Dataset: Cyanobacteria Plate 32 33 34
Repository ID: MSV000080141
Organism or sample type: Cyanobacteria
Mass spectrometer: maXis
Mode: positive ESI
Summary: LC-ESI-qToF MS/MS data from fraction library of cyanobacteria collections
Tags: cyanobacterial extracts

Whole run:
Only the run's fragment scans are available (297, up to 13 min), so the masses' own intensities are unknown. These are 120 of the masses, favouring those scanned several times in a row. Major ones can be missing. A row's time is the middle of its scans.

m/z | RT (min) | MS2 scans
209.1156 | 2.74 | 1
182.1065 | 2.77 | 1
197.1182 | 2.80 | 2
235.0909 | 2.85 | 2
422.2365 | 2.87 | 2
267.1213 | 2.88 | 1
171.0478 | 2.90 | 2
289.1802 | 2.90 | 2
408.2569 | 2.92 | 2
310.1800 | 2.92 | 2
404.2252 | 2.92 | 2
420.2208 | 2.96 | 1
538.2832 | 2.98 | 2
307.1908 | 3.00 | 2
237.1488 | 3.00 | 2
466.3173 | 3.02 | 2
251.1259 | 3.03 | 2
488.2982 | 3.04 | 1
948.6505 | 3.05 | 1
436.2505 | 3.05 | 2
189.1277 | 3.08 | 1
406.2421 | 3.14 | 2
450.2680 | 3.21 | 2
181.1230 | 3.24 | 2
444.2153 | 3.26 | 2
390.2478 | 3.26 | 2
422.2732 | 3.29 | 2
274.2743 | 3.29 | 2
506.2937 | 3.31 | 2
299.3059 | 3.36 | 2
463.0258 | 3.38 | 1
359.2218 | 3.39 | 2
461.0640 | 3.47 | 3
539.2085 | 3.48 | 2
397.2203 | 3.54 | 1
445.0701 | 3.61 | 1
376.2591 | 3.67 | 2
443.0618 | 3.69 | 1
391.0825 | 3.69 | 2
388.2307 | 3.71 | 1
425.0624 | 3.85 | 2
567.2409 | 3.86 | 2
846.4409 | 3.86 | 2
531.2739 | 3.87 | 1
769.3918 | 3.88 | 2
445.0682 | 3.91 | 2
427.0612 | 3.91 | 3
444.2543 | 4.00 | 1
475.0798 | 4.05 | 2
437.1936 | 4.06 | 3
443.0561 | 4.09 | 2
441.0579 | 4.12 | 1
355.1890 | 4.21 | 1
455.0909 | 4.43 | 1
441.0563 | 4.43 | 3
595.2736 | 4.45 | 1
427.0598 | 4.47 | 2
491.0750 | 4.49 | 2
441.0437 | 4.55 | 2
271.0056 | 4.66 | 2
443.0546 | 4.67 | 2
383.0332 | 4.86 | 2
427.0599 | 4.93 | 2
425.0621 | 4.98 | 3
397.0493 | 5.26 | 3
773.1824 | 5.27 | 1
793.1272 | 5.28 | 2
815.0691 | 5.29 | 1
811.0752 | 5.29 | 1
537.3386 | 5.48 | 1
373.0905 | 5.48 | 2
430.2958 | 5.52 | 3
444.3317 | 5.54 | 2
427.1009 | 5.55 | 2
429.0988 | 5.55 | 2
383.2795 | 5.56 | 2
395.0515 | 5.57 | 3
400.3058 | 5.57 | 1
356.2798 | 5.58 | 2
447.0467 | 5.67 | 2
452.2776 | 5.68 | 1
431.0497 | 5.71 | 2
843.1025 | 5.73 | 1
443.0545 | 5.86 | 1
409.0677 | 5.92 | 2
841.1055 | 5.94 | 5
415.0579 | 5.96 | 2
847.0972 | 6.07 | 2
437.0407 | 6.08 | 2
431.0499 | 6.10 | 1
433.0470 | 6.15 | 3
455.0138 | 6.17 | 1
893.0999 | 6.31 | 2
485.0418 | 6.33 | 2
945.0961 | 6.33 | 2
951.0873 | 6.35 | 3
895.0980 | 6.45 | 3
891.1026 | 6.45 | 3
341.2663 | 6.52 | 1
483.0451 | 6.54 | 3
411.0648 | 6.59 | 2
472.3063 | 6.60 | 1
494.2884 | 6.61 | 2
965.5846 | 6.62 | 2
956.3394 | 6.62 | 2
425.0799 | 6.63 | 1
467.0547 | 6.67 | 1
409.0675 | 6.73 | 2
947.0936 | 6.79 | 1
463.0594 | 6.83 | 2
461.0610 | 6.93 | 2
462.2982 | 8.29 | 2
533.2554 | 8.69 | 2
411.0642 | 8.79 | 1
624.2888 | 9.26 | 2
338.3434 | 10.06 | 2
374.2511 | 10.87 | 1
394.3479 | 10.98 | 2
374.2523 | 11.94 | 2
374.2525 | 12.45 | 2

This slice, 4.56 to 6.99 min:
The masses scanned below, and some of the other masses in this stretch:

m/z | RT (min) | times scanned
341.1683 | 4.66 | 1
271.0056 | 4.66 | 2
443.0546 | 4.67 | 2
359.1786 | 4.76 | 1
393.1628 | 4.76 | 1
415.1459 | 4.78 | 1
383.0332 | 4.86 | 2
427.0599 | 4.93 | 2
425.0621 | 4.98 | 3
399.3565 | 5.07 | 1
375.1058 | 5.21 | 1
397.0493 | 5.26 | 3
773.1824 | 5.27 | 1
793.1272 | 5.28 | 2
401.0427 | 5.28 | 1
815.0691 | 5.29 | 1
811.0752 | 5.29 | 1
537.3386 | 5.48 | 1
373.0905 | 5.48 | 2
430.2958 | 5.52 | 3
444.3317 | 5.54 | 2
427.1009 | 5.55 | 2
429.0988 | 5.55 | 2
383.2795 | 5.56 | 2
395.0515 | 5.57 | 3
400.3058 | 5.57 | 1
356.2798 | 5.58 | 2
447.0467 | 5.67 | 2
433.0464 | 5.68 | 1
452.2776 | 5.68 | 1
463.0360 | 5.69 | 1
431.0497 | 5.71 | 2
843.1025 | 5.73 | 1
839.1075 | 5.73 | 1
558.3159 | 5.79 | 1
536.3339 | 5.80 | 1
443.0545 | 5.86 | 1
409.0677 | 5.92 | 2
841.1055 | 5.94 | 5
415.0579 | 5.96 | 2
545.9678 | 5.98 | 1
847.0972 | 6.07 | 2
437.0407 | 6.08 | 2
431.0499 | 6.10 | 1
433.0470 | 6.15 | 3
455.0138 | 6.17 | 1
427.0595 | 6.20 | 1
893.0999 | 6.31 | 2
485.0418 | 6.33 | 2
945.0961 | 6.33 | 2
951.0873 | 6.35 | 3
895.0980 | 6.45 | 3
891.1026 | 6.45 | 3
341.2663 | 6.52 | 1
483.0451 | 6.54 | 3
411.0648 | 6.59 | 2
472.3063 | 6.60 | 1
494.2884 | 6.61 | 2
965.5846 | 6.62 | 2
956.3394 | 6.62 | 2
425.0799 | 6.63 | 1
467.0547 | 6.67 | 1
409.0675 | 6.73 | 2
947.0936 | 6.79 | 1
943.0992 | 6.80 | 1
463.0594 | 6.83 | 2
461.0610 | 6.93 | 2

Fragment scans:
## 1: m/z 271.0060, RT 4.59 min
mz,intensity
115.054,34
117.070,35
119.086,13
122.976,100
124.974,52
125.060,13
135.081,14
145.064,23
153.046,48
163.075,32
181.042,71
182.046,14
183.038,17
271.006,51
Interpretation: Best ion formula, uncertain: C10H14Cl3O2+. Confidence 0.80.
Peak formulas, by exact mass:
- 117.070 C9H9+
- 119.086 C9H11+
- 122.976 C4H5Cl2+
- 125.060 C7H9O2+
- 135.081 C9H11O+
- 153.046 C9H10Cl+
- 271.006 precursor

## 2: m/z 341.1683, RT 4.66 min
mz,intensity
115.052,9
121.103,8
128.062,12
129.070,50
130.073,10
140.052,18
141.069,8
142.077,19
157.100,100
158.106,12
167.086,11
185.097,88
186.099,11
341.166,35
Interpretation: Best ion formula, uncertain: C20H25N2OS+. Confidence 0.81.
Peak formulas, by exact mass:
- 128.062 C10H8+•
- 129.070 C10H9+
- 141.069 C11H9+
- 142.077 C11H10+•
- 157.100 C12H13+
- 167.086 C13H11+
- 185.097 C13H13O+
- 341.166 precursor

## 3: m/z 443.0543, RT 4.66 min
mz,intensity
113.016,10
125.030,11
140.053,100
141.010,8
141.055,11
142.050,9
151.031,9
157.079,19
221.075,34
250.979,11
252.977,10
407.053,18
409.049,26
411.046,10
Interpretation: Fragments with one fitting formula: 142.050 C6H8NO3+. Formula candidates: C20H15N2O8S+, score 0.14. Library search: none.

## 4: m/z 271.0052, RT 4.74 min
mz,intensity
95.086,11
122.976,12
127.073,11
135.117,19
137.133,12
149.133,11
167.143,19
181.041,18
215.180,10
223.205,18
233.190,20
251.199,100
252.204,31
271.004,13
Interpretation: Best ion formula, uncertain: C10H14Cl3O2+. This scan alone may not settle the call. Some main peaks are unassigned, so the spectrum may be mixed.

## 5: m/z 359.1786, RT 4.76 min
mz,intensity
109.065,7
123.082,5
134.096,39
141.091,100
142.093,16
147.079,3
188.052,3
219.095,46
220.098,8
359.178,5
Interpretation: [M+H]+ of C20H26N2O2S; best candidate, uncertain: COC(=CC(=O)N(C)C(Cc1ccccc1)c1nccs1)CC(C)C. Confidence 0.56.
Peak formulas, by exact mass:
- 109.065 C7H9O+
- 134.096 C9H12N+
- 141.091 C8H13O2+
- 219.095 C12H15N2S+
- 359.178 precursor
Structure candidates for C20H26N2O2S [M+H]+, most likely first:
- COC(=CC(=O)N(C)C(Cc1ccccc1)c1nccs1)CC(C)C (0.56)
- something else (0.44)

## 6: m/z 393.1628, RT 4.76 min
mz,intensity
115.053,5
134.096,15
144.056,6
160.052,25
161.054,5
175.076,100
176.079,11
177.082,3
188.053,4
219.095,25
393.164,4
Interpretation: Best ion formula, uncertain: C23H25N2O2S+. Confidence 0.53.
Peak formulas, by exact mass:
- 115.053 C9H7+
- 134.096 C9H12N+
- 160.052 C10H8O2+•
- 175.076 C11H11O2+
- 188.053 C11H10NS+
- 219.095 C12H15N2S+
- 393.164 precursor

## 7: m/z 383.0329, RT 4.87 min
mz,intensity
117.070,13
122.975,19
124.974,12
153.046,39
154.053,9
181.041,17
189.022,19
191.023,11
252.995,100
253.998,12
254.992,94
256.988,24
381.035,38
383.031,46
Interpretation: Fragments with one fitting formula: 117.070 C9H9+. No confident formula. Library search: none.

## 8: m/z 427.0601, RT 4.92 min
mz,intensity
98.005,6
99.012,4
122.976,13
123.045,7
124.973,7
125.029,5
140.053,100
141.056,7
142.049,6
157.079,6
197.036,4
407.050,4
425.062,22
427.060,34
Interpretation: Fragments with one fitting formula: 142.049 C6H8NO3+, 123.045 C7H7O2+. No confident formula. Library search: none.

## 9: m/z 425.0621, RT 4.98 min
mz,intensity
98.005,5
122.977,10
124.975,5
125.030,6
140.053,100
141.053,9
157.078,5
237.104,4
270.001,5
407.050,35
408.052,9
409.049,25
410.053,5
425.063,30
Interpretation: Likely formula C17H23Cl3N2O2S ([M+H]+, ion C17H24Cl3N2O2S+). Confidence 0.94. Likely class: Fatty Acyls.
Peak formulas, by exact mass:
- 98.005 C4H4NS+
- 237.104 C14H18ClO+
- 407.050 C17H22Cl3N2OS+ (loss of H2O)
- 425.063 precursor

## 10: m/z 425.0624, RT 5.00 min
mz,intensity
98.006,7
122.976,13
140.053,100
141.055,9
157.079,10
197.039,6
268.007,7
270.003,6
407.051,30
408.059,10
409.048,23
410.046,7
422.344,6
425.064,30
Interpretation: Likely formula C17H23Cl3N2O2S ([M+H]+, ion C17H24Cl3N2O2S+). Confidence 0.93. Likely class: Fatty Acyls.
Peak formulas, by exact mass:
- 98.006 C4H4NS+
- 122.976 C4H5Cl2+
- 157.079 C7H13N2S+
- 268.007 C10H13Cl3NO+
- 407.051 C17H22Cl3N2OS+ (loss of H2O)
- 408.059 C17H23Cl3N2OS+•
- 425.064 precursor

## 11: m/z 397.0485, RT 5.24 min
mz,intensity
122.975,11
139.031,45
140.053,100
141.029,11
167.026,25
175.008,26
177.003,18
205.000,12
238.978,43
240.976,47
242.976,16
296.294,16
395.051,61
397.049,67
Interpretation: Fragments with one fitting formula: 141.029 C5H5N2O3+. No confident formula. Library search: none.

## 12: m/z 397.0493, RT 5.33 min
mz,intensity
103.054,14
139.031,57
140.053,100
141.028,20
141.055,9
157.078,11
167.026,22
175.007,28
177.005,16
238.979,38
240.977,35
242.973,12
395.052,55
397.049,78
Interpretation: Fragments with one fitting formula: 141.028 C5H5N2O3+, 103.054 C8H7+. No confident formula. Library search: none.

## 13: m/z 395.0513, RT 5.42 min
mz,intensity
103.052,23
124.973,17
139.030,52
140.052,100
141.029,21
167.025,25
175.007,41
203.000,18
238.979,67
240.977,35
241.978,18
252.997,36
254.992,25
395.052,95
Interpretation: Likely formula C16H21Cl3N2OS ([M+H]+, ion C16H22Cl3N2OS+). Confidence 0.95. Likely class: Fatty Acyls.
Peak formulas, by exact mass:
- 139.030 C8H8Cl+
- 175.007 C8H9Cl2+
- 238.979 C9H10Cl3O+
- 252.997 C8H11Cl2N2OS+
- 395.052 precursor
Structure candidates for C16H21Cl3N2OS [M+H]+, most likely first:
- CC(C)C(NC(=O)C=CC=CCC(C)C(Cl)(Cl)Cl)c1nccs1 (0.49)
- something else (0.51)

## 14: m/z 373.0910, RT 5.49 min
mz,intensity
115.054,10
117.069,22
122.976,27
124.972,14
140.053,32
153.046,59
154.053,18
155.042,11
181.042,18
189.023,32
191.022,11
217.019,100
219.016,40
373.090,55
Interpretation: Fragments with one fitting formula: 117.069 C9H9+, 115.054 C9H7+. Formula candidates: C11H21N2O10S+, score 0.13. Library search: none.

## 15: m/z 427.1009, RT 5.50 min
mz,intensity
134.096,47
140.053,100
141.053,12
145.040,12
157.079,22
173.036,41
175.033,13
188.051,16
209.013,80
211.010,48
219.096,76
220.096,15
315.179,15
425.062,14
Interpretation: Likely Dechlorobarbamide, COC(=CC(=O)N(C)C(Cc1ccccc1)c1nccs1)CC(C)C(Cl)Cl (C20H24Cl2N2O2S, [M+H]+). Confidence 0.72. Likely class: Benzene and substituted derivatives.
Peak formulas, by exact mass:
- 134.096 C9H12N+
- 145.040 C8H5N2O+
- 157.079 C7H13N2S+
- 209.013 C8H11Cl2O2+ from *C(=O)C=C(CC(C)C(Cl)Cl)OC
Structure candidates for C20H24Cl2N2O2S [M+H]+, most likely first:
- Dechlorobarbamide, COC(=CC(=O)N(C)C(Cc1ccccc1)c1nccs1)CC(C)C(Cl)Cl (0.72)
- something else (0.28)

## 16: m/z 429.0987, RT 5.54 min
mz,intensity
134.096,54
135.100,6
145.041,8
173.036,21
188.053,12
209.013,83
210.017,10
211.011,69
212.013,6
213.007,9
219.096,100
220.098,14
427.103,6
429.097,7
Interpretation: Best ion formula, uncertain: C20H25Cl2N2O2S+. The selected precursor is its M+2 isotope peak. Confidence 0.58.

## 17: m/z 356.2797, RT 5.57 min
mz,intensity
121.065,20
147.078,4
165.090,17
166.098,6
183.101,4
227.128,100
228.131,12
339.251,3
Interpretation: Ion formula C20H38NO4+; adduct and structure open. Confidence 1.00.
Peak formulas, by exact mass:
- 121.065 C8H9O+
- 165.090 C10H13O2+
- 183.101 C10H15O3+
- 227.128 C12H19O4+

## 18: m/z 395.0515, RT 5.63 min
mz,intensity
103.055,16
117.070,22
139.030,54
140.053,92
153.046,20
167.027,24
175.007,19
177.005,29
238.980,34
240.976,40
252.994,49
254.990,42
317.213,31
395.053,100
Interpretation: Likely formula C16H21Cl3N2OS ([M+H]+, ion C16H22Cl3N2OS+). Confidence 0.75.
Peak formulas, by exact mass:
- 103.055 C8H7+
- 117.070 C9H9+
- 139.030 C8H8Cl+
- 153.046 C9H10Cl+
- 167.027 C7H7N2OS+
- 252.994 C10H12Cl3O+
- 395.053 precursor
Structure candidates for C16H21Cl3N2OS [M+H]+, most likely first:
- CC(C)C(NC(=O)C=CC=CCC(C)C(Cl)(Cl)Cl)c1nccs1 (0.46)
- something else (0.54)

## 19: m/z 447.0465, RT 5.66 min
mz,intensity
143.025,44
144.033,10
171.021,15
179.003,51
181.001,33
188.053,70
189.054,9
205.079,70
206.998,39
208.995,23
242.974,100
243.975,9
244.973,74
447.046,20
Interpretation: Likely formula C19H21Cl3N2O2S ([M+H]+, ion C19H22Cl3N2O2S+). Confidence 0.97. Likely class: Benzene and substituted derivatives.
Peak formulas, by exact mass:
- 143.025 C7H8ClO+
- 188.053 C11H10NS+
- 205.079 C11H13N2S+
- 208.995 C8H11Cl2S+
- 242.974 C6H9Cl2N2O2S+
- 447.046 precursor
Structure candidates for C19H21Cl3N2O2S [M+H]+, most likely first:
- COC(=CC(=O)NC(Cc1ccccc1)c1nccs1)CC(C)C(Cl)(Cl)Cl (in silico) (0.10)
- something else (0.90)

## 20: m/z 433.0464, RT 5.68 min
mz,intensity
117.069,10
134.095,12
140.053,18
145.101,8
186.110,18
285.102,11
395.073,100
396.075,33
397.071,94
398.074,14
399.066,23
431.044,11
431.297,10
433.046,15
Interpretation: Neutral losses: HCl to 397.071. Fragments with one fitting formula: 145.101 C11H13+. No confident formula. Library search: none.

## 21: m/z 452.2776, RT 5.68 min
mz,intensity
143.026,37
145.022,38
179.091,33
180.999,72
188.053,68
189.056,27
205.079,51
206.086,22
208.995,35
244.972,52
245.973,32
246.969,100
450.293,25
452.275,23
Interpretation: Best ion formula, uncertain: C26H39NNaO4+. This ion alone may not settle the call. Some main peaks are unassigned, so the spectrum may be mixed.

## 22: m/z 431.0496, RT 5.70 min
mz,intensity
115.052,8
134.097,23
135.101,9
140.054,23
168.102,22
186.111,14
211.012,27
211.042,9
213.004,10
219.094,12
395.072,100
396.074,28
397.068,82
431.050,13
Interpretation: Best ion formula, uncertain: C17H23Cl3N2NaOS+. This ion alone may not settle the call.

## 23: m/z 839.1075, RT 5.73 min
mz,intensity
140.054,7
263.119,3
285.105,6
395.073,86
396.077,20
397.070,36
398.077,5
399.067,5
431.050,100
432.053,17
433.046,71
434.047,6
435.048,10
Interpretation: Best ion formula, uncertain: C34H46Cl6N4NaO2S2+.

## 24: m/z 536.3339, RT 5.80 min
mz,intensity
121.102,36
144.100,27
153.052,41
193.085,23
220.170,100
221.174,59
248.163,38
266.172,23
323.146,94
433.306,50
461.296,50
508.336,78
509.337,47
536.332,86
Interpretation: Best ion formula, uncertain: C28H46N3O7+. Confidence 0.62.
Peak formulas, by exact mass:
- 121.102 C9H13+
- 220.170 C14H22NO+
- 221.174 C11H25O4+
- 248.163 C15H22NO2+
- 323.146 C15H21N3O5+•
- 433.306 C25H41N2O4+
- 508.336 C27H46N3O6+ (loss of CO)
- 536.332 precursor
Structure candidates for C28H45N3O7 [M+H]+, most likely first:
- C#CCCCC1OC(=O)CNC(=O)C(C(C)CC)NC(=O)C(C(C)C)OC(=O)C(C(C)C)NC(=O)C1(C)C (0.10)
- something else (0.90)

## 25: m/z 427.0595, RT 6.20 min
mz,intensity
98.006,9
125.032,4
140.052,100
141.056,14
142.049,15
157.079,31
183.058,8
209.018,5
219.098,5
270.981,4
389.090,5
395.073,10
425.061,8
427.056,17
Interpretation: Formula candidates: C20H15N2O7S+, score 0.13. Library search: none.

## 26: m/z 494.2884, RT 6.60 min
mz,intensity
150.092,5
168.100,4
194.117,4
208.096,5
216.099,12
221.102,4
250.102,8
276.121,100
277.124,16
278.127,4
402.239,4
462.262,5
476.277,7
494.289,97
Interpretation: Likely formula C28H41NO5 ([M+Na]+, ion C28H41NNaO5+). This ion alone may not settle the call. Confidence 0.75.
Peak formulas, by exact mass:
- 150.092 C9H12NO+
- 168.100 C7H15NNaO2+
- 208.096 C11H14NO3+
- 216.099 C11H15NNaO2+
- 402.239 C25H33NNaO2+ (loss of C3H8O3)
- 462.262 C27H37NNaO4+ (loss of CH4O)
- 476.277 C28H39NNaO4+ (loss of H2O)
- 494.289 precursor

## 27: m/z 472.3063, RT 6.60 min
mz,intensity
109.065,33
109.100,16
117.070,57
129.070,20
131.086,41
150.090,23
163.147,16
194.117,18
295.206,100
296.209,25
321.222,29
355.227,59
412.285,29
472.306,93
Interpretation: Elutes with scan 26, and together they fit one molecule, C28H41NO5, as [M+Na]+ there and [M+H]+ here. That would make the ion C28H42NO5+.
Peak formulas, by exact mass:
- 109.065 C7H9O+
- 109.100 C8H13+
- 117.070 C9H9+
- 129.070 C10H9+
- 131.086 C10H11+
- 150.090 C9H12NO+
- 163.147 C12H19+
- 194.117 C11H16NO2+
- 295.206 C21H27O+
- 321.222 C23H29O+
- 355.227 C23H31O3+
- 412.285 C26H38NO3+ (loss of C2H4O2)
- 472.306 precursor

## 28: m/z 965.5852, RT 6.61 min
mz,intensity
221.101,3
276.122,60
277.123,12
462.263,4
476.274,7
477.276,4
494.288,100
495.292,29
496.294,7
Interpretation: Appears at about the same time as scan 26, and together they fit one molecule, C28H41NO5, as [M+Na]+ there and [2M+Na]+ here. So this ion is probably C56H82N2NaO10+.

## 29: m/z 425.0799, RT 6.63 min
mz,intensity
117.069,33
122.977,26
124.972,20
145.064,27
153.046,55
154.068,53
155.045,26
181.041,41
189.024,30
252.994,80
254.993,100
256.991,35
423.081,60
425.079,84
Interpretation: Fragments with one fitting formula: 117.069 C9H9+. No confident formula. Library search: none.

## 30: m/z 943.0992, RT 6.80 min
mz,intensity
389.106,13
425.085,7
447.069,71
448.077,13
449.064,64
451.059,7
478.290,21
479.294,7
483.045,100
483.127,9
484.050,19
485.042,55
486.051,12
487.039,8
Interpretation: Best ion formula, uncertain: C40H46Cl6N4NaO4S2+. Confidence 0.80.

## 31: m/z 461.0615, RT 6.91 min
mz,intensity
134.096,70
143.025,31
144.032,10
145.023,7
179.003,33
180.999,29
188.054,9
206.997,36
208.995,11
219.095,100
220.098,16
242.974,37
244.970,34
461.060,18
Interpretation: Tentatively Barbamide, COC(=CC(=O)N(C)C(Cc1ccccc1)c1nccs1)CC(C)C(Cl)(Cl)Cl or a related isomer (C20H23Cl3N2O2S, [M+H]+). Confidence 0.52.
Peak formulas, by exact mass:
- 134.096 C9H12N+
- 179.003 C7H9Cl2O+
- 208.995 C8H11Cl2S+
- 242.974 C6H9Cl2N2O2S+
- 244.970 C9H7Cl2N2S+
- 461.060 precursor
Structure candidates for C20H23Cl3N2O2S [M+H]+, most likely first:
- Barbamide, COC(=CC(=O)N(C)C(Cc1ccccc1)c1nccs1)CC(C)C(Cl)(Cl)Cl (0.44)
- something else (0.56)

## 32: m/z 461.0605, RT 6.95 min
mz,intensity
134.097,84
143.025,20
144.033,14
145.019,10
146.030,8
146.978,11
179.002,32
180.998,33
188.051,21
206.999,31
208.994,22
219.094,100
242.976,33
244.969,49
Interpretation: Tentatively Barbamide, COC(=CC(=O)N(C)C(Cc1ccccc1)c1nccs1)CC(C)C(Cl)(Cl)Cl or a related isomer (C20H23Cl3N2O2S, [M+H]+). Confidence 0.52.
Peak formulas, by exact mass:
- 134.097 C9H12N+
- 143.025 C7H8ClO+
- 146.978 C4H4ClN2S+
- 179.002 C7H9Cl2O+
- 244.969 C9H7Cl2N2S+
Structure candidates for C20H23Cl3N2O2S [M+H]+, most likely first:
- Barbamide, COC(=CC(=O)N(C)C(Cc1ccccc1)c1nccs1)CC(C)C(Cl)(Cl)Cl (0.43)
- something else (0.57)

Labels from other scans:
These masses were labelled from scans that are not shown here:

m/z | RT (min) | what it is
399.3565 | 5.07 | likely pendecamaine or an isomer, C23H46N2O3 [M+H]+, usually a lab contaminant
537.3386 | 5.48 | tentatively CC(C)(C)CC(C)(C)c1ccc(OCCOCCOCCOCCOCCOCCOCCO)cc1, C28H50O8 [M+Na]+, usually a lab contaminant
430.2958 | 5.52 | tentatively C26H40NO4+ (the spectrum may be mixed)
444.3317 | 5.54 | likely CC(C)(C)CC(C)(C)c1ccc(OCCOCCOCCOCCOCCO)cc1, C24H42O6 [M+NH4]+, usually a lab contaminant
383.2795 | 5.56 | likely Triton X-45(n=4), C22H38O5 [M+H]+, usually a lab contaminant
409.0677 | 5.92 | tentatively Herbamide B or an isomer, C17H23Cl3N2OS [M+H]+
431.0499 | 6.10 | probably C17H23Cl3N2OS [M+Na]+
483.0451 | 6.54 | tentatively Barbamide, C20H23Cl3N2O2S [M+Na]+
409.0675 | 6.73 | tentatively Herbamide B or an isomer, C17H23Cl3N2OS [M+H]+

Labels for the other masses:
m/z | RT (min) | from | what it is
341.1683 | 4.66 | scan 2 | tentatively C20H25N2OS+
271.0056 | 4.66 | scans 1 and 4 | tentatively C10H14Cl3O2+
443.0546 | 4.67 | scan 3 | unassigned
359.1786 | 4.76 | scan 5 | tentatively COC(=CC(=O)N(C)C(Cc1ccccc1)c1nccs1)CC(C)C, C20H26N2O2S [M+H]+
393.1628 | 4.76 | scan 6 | tentatively C23H25N2O2S+
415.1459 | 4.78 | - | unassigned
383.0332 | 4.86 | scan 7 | unassigned
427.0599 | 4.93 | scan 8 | unassigned
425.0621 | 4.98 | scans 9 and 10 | probably C17H23Cl3N2O2S [M+H]+
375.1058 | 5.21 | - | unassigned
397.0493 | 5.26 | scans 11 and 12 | unassigned
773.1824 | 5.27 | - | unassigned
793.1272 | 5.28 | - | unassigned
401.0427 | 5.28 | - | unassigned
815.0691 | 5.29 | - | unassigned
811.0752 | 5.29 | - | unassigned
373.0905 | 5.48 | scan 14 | unassigned
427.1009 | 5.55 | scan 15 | likely Dechlorobarbamide, C20H24Cl2N2O2S [M+H]+
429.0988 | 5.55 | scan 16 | perhaps an isotope peak of C20H25Cl2N2O2S+
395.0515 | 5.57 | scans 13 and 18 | probably C16H21Cl3N2OS [M+H]+
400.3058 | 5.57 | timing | probably [M+NH4]+ of the molecule that gives 383.2795 (likely Triton X-45(n=4)), usually a lab contaminant
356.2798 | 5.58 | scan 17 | C20H38NO4+
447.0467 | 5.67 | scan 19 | probably C19H21Cl3N2O2S [M+H]+
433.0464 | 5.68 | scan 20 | unassigned
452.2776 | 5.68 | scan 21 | tentatively C26H39NNaO4+ (the spectrum may be mixed)
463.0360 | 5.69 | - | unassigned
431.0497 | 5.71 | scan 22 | tentatively C17H23Cl3N2NaOS+
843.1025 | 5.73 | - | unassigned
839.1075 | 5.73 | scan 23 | tentatively C34H46Cl6N4NaO2S2+
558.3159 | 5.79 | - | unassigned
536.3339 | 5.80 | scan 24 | tentatively C28H46N3O7+
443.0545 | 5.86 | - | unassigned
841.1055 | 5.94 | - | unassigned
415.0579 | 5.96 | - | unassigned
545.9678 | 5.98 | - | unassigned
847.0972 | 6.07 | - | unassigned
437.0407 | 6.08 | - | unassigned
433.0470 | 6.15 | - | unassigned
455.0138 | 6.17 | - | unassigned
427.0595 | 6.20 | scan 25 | unassigned
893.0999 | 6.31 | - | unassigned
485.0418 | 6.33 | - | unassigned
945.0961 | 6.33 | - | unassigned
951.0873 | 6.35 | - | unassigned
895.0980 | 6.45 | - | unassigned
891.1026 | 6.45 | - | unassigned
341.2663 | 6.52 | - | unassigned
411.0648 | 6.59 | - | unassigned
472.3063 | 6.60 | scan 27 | probably C28H41NO5 [M+H]+
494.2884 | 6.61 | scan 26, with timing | probably [M+Na]+ of the molecule that gives 472.3063 (C28H41NO5)
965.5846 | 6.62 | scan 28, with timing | probably [2M+Na]+ of the molecule that gives 472.3063 (C28H41NO5)
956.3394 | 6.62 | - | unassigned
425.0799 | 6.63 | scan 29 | unassigned
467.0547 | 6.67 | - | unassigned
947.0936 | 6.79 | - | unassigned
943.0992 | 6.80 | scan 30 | tentatively C40H46Cl6N4NaO4S2+
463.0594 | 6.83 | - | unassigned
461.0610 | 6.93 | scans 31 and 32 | tentatively Barbamide or an isomer, C20H23Cl3N2O2S [M+H]+

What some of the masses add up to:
- At 5.56 min, 2 masses probably come from one molecule, likely Triton X-45(n=4) (C22H38O5), usually a lab contaminant: 383.2795 [M+H]+ and 400.3058 [M+NH4]+.
- At 6.60 min, 3 masses probably come from one molecule, C28H41NO5: 472.3063 [M+H]+, 494.2884 [M+Na]+ and 965.5846 [2M+Na]+.